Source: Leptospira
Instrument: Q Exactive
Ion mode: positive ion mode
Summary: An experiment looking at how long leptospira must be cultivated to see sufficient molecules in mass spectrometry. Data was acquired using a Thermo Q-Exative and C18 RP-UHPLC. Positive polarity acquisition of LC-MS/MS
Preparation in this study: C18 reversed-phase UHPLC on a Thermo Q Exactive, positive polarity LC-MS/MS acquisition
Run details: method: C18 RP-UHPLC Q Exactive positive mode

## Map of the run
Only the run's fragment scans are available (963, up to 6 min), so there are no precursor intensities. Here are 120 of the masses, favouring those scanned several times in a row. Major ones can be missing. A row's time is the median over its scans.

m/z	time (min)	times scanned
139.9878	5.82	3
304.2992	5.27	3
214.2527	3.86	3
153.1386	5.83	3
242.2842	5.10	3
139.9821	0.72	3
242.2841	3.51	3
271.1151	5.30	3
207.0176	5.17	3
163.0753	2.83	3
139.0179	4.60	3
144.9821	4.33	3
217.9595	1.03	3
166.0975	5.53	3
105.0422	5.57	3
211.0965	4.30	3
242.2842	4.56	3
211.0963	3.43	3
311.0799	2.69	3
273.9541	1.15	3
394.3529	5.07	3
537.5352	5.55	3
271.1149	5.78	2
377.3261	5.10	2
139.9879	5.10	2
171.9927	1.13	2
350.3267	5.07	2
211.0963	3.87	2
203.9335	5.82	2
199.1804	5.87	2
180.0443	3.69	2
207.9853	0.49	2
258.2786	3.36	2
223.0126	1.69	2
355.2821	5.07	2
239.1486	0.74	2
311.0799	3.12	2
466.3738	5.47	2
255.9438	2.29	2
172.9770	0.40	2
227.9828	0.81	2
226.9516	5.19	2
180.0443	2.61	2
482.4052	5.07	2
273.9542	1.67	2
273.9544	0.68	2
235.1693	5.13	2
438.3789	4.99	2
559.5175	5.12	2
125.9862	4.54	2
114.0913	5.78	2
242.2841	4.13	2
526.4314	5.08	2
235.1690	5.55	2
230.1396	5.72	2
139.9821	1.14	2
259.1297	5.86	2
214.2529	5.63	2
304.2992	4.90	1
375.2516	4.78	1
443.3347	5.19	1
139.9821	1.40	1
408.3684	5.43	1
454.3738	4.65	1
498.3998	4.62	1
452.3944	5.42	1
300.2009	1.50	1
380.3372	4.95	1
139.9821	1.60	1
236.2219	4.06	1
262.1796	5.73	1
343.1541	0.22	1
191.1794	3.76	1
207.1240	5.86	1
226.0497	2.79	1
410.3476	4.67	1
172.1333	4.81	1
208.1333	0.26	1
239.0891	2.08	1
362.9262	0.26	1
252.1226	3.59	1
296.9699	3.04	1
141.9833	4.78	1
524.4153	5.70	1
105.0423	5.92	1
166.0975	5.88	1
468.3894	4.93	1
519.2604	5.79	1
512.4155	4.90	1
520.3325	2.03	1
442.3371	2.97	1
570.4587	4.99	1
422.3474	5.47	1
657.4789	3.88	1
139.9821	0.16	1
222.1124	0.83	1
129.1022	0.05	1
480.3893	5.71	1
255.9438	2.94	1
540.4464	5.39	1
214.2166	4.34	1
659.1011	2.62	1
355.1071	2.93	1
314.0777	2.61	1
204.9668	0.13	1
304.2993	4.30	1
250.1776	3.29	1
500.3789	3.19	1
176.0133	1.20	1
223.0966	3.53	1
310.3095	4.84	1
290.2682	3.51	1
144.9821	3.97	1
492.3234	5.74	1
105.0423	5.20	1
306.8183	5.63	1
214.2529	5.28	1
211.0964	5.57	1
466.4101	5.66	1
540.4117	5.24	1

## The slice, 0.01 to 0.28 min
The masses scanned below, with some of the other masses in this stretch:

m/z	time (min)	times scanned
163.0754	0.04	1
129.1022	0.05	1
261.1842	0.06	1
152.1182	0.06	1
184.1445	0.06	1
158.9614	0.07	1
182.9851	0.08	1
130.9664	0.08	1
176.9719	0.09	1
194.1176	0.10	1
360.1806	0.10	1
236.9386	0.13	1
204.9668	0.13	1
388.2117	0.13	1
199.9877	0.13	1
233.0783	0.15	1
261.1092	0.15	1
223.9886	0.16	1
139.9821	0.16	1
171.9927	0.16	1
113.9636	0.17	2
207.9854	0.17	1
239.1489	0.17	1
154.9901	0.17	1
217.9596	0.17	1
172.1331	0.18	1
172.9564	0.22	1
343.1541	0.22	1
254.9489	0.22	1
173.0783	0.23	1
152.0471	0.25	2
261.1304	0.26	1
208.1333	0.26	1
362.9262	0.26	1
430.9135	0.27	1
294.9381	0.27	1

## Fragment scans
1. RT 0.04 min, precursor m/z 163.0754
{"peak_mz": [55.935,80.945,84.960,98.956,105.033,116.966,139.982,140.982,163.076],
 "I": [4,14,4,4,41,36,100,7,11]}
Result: Ion formula C10H11O2+; adduct and structure open. This scan alone may not settle the call. Much of the strong signal is not assigned to this ion.

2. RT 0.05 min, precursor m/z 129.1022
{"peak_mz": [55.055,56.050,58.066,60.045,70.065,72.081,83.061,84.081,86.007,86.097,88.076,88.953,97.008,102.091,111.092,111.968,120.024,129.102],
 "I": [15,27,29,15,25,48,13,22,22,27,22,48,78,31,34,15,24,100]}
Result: Likely formula C6H12N2O ([M+H]+, ion C6H13N2O+). (p = 0.84).
Peak formulas, by exact mass:
- 55.055 C4H7+ (C2H6N2O lost)
- 56.050 C3H6N+ (C3H7NO lost)
- 58.066 C3H8N+ (C3H5NO lost)
- 60.045 C2H6NO+ (C4H7N lost)
- 70.065 C4H8N+ (C2H5NO lost)
- 72.081 C4H10N+ (C2H3NO lost)
- 83.061 C4H7N2+ (C2H6O lost)
- 84.081 C5H10N+ (CH3NO lost)
- 86.097 C5H12N+ (HNCO lost)
- 88.076 C4H10NO+ (C2H3N lost)
- 102.091 C5H12NO+ (HCN lost)
- 111.092 C6H11N2+ (H2O lost)
- 129.102 C6H13N2O+ (precursor)

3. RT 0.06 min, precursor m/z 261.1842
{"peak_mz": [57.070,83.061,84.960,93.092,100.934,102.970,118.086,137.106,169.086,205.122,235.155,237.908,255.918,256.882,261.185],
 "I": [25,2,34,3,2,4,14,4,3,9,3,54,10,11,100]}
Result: Precursor loses C4H8 to 205.122. No formula scored well. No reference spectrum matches.

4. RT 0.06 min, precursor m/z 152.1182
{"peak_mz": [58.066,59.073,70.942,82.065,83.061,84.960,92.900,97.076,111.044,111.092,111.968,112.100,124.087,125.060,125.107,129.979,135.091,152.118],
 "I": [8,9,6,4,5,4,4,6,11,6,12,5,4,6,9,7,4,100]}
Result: Best ion formula, uncertain: C8H14N3+. (p = 0.63).
Peak formulas, by exact mass:
- 58.066 C3H8N+ (C5H6N2 lost)
- 82.065 C5H8N+ (C3H6N2 lost)
- 83.061 C4H7N2+ (C4H7N lost)
- 97.076 C5H9N2+ (C3H5N lost)
- 111.092 C6H11N2+ (C2H3N lost)
- 124.087 C6H10N3+ (C2H4 lost)
- 125.107 C7H13N2+ (HCN lost)
- 135.091 C8H11N2+ (NH3 lost)
- 152.118 C8H14N3+ (precursor)

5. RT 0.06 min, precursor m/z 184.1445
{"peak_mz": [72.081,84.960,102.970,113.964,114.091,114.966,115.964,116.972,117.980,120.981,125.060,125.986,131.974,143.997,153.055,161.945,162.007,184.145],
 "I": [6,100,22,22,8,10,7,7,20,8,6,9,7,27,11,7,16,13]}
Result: No formula scored well. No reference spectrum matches.

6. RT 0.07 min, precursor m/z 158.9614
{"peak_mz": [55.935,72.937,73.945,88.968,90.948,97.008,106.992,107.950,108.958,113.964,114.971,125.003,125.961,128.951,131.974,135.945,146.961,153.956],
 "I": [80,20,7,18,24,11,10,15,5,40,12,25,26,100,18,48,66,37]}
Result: Reads as salt cluster ion. (p = 0.80)

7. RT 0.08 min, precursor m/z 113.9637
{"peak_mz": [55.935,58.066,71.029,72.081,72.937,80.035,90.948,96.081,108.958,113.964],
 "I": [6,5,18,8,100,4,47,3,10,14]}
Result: Likely iron adduct ion: FeC2H4NO+. (p = 0.97)

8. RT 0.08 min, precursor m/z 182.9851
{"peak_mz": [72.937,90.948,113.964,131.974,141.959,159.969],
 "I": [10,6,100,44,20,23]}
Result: Reads as inorganic or metal-containing ion. (p = 0.80)

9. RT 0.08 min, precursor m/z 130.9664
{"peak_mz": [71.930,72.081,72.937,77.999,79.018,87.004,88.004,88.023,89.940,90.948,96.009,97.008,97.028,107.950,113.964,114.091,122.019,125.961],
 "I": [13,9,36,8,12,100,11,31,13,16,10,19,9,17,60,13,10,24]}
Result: Likely iron adduct ion: FeC2H5NO2+. (p = 0.97)

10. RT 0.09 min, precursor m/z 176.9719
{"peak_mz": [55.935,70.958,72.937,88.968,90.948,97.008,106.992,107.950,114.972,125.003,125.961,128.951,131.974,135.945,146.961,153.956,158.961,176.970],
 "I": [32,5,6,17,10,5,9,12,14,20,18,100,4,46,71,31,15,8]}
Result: Reads as inorganic or metal-containing ion. (p = 0.80)

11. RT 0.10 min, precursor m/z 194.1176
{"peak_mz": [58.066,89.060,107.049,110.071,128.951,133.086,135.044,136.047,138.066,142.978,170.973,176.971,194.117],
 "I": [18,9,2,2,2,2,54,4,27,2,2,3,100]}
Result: Ion formula C11H16NO2+; adduct and structure open. This scan alone may not settle the call. (p = 0.96).
Chance of each structure:
- 0.22 (4-carboxyphenyl)methyl-trimethylazanium, C[N+](C)(C)Cc1ccc(C(=O)O)cc1 as [M]+
- 0.17 (3-carboxyphenyl)methyl-trimethylazanium, C[N+](C)(C)Cc1cccc(C(=O)O)c1 as [M]+
- 0.05 1,3-Benzodioxolylbutanamine, CCC(N)Cc1ccc2c(c1)OCO2 as [M+H]+
- 0.56 none of these
Peak formulas, by exact mass:
- 58.066 C3H8N+
- 107.049 C7H7O+ (C4H9NO lost)
- 135.044 C8H7O2+ (C3H9N lost)
- 194.117 C11H16NO2+ (precursor)

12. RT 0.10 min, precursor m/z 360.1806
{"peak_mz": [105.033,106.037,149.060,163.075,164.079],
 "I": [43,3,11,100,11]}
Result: Tentatively Di(propylene glycol) dibenzoate, CC(COCC(C)OC(=O)c1ccccc1)OC(=O)c1ccccc1 (C20H22O5, [M+NH4]+). (p = 0.63). Class: Benzene and substituted derivatives.
Chance of each structure for C20H22O5 [M+NH4]+:
- 0.63 Di(propylene glycol) dibenzoate, CC(COCC(C)OC(=O)c1ccccc1)OC(=O)c1ccccc1
- 0.14 2-(2-benzoyloxypropoxy)propyl benzoate, CC(COC(=O)c1ccccc1)OCC(C)OC(=O)c1ccccc1
- 0.06 2-(1-benzoyloxypropan-2-yloxy)propyl benzoate, CC(COC(=O)c1ccccc1)OC(C)COC(=O)c1ccccc1
- 0.04 3-(3-benzoyloxypropoxy)propyl benzoate, O=C(OCCCOCCCOC(=O)c1ccccc1)c1ccccc1
- 0.13 none of these
Peak formulas, by exact mass:
- 105.033 C7H5O+
- 149.060 C9H9O2+
- 163.075 C10H11O2+

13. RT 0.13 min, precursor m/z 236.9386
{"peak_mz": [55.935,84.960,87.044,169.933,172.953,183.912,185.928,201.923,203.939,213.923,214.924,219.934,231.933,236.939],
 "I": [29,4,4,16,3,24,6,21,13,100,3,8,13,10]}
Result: Reads as inorganic or metal-containing ion. (p = 0.80)

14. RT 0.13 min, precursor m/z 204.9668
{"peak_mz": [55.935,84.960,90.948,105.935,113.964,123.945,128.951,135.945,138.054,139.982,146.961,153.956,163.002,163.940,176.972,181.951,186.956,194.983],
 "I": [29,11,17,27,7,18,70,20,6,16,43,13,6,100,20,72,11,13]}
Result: Reads as inorganic or metal-containing ion. (p = 0.80)

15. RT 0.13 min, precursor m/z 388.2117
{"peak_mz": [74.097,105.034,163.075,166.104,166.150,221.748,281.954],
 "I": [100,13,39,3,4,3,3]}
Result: Best ion formula, uncertain: C22H30NO5+. This scan alone may not settle the call. (p = 0.88).
Peak formulas, by exact mass:
- 74.097 C4H12N+
- 105.034 C7H5O+
- 163.075 C10H11O2+

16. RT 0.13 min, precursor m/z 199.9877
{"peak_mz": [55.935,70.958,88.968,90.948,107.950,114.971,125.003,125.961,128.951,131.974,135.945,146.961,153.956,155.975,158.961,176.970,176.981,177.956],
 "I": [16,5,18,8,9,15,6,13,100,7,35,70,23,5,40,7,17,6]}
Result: Reads as inorganic or metal-containing ion. (p = 0.80)

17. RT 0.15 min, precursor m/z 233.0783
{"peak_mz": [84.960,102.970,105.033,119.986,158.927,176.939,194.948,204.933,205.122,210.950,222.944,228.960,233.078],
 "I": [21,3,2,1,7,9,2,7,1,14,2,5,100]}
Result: Reads as inorganic or metal-containing ion. (p = 0.80)

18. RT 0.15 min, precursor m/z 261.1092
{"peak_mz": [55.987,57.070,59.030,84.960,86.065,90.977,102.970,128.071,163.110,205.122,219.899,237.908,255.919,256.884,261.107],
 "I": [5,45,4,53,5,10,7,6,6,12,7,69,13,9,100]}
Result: Reads as inorganic or metal-containing ion. (p = 0.80)

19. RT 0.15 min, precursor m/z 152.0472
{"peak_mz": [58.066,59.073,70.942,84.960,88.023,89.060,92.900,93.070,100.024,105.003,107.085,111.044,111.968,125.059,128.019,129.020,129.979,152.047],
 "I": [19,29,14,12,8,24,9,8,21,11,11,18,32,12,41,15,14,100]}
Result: No formula scored well. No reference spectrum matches.

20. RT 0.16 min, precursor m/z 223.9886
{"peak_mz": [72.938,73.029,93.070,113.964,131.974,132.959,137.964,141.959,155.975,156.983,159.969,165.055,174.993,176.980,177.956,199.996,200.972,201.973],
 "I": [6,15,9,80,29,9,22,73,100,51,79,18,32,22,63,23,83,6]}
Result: Reads as inorganic or metal-containing ion. (p = 0.80)

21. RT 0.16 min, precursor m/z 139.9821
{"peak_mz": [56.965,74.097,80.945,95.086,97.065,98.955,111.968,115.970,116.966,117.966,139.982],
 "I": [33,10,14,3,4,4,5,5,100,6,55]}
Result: Reads as inorganic or metal-containing ion. This scan alone may not settle the call. (p = 0.78)

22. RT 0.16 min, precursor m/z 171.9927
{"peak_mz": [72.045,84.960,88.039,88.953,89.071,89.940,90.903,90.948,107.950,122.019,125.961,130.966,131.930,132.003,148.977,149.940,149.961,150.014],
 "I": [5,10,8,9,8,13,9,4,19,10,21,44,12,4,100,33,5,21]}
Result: Reads as inorganic or metal-containing ion. (p = 0.80)

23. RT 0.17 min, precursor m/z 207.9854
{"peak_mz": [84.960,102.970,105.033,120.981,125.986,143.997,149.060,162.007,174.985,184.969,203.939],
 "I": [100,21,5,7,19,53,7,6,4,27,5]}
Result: Reads as inorganic or metal-containing ion. (p = 0.80)

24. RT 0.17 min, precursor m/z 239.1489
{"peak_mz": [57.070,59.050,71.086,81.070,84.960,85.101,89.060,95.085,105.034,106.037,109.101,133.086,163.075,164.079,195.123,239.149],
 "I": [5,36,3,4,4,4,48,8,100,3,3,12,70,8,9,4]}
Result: Tentatively pentaethylene glycol, OCCOCCOCCOCCOCCO (C10H22O6, [M+H]+). (p = 0.53).
Chance of each structure for C10H22O6 [M+H]+:
- 0.53 pentaethylene glycol, OCCOCCOCCOCCOCCO
- 0.47 none of these
Peak formulas, by exact mass:
- 57.070 C4H9+
- 59.050 C3H7O+
- 81.070 C6H9+
- 85.101 C6H13+
- 89.060 C4H9O2+
- 95.085 C7H11+
- 105.034 C7H5O+
- 133.086 C6H13O3+
- 195.123 C8H19O5+ (C2H4O lost)
- 239.149 C10H23O6+ (precursor)

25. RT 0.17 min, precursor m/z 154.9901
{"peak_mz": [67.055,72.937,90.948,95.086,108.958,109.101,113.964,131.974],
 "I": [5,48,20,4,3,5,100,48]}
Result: Reads as inorganic or metal-containing ion. (p = 0.80)

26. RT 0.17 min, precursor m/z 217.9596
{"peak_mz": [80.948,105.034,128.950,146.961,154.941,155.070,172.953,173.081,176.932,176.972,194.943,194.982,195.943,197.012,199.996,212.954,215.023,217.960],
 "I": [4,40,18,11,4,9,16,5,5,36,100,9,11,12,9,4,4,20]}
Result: Reads as inorganic or metal-containing ion. (p = 0.80)

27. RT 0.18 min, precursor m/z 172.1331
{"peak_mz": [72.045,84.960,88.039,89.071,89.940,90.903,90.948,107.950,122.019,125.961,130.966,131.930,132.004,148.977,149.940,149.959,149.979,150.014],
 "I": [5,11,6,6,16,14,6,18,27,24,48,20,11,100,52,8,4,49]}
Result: Best ion formula, uncertain: C9H18NO2+. Much of the strong signal is not assigned to this ion.

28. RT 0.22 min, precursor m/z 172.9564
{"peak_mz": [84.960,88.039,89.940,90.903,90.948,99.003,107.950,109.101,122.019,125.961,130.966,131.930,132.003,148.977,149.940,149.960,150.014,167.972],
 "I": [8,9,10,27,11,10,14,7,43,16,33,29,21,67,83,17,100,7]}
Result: Reads as inorganic or metal-containing ion. (p = 0.80)

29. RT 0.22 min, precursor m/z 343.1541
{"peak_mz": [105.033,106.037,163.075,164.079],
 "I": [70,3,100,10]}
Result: [M+H]+ of C20H22O5; probably Di(propylene glycol) dibenzoate, CC(COCC(C)OC(=O)c1ccccc1)OC(=O)c1ccccc1 or a near isomer. (p = 0.84). Class: Benzene and substituted derivatives.
Chance of each structure for C20H22O5 [M+H]+:
- 0.31 Di(propylene glycol) dibenzoate, CC(COCC(C)OC(=O)c1ccccc1)OC(=O)c1ccccc1
- 0.11 2-(2-benzoyloxypropoxy)propyl benzoate, CC(COC(=O)c1ccccc1)OCC(C)OC(=O)c1ccccc1
- 0.10 3-(3-benzoyloxypropoxy)propyl benzoate, O=C(OCCCOCCCOC(=O)c1ccccc1)c1ccccc1
- 0.09 2-(1-benzoyloxypropan-2-yloxy)propyl benzoate, CC(COC(=O)c1ccccc1)OC(C)COC(=O)c1ccccc1
- 0.39 none of these
Peak formulas, by exact mass:
- 105.033 C7H5O+
- 163.075 C10H11O2+

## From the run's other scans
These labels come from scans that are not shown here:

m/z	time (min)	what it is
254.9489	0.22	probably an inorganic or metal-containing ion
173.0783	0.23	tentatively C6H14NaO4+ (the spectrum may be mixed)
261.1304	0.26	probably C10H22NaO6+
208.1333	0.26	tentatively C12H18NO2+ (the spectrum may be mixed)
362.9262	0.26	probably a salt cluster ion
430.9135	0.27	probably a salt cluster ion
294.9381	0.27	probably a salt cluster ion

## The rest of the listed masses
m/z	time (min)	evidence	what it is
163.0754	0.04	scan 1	probably C10H11O2+ (the spectrum may be mixed)
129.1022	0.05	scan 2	probably C6H12N2O [M+H]+
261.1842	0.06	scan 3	unassigned
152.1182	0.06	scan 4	tentatively C8H14N3+
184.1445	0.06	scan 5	unassigned
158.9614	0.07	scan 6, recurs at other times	probably a salt cluster ion (perhaps background, or a peak's tail)
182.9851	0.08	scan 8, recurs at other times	probably an inorganic or metal-containing ion (perhaps background, or a peak's tail)
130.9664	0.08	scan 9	probably an iron adduct ion
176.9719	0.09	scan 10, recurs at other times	probably an inorganic or metal-containing ion (perhaps background, or a peak's tail)
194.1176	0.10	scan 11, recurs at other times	probably C11H16NO2+ (perhaps background, or a peak's tail)
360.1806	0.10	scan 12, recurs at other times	tentatively Di(propylene glycol) dibenzoate, C20H22O5 [M+NH4]+, usually a lab contaminant (perhaps background, or a peak's tail)
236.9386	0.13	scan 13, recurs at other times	probably an inorganic or metal-containing ion (perhaps background, or a peak's tail)
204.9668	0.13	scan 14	probably an inorganic or metal-containing ion
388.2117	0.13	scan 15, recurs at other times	tentatively C22H30NO5+ (perhaps background, or a peak's tail)
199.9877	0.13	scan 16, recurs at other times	probably an inorganic or metal-containing ion (perhaps background, or a peak's tail)
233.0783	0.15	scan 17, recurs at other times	probably an inorganic or metal-containing ion (perhaps background, or a peak's tail)
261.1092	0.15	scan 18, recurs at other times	probably an inorganic or metal-containing ion (perhaps background, or a peak's tail)
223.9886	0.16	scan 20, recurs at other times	probably an inorganic or metal-containing ion (perhaps background, or a peak's tail)
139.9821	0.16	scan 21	probably an inorganic or metal-containing ion
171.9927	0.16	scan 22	probably an inorganic or metal-containing ion
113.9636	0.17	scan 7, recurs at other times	probably an iron adduct ion (perhaps background, or a peak's tail)
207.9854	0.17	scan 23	probably an inorganic or metal-containing ion
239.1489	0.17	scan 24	tentatively pentaethylene glycol, C10H22O6 [M+H]+, usually a lab contaminant
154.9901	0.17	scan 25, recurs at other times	probably an inorganic or metal-containing ion (perhaps background, or a peak's tail)
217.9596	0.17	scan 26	probably an inorganic or metal-containing ion
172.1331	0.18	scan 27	tentatively C9H18NO2+ (the spectrum may be mixed)
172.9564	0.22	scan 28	probably an inorganic or metal-containing ion
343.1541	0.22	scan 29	likely Di(propylene glycol) dibenzoate or an isomer, C20H22O5 [M+H]+, usually a lab contaminant
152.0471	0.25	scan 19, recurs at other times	unassigned (perhaps background, or a peak's tail)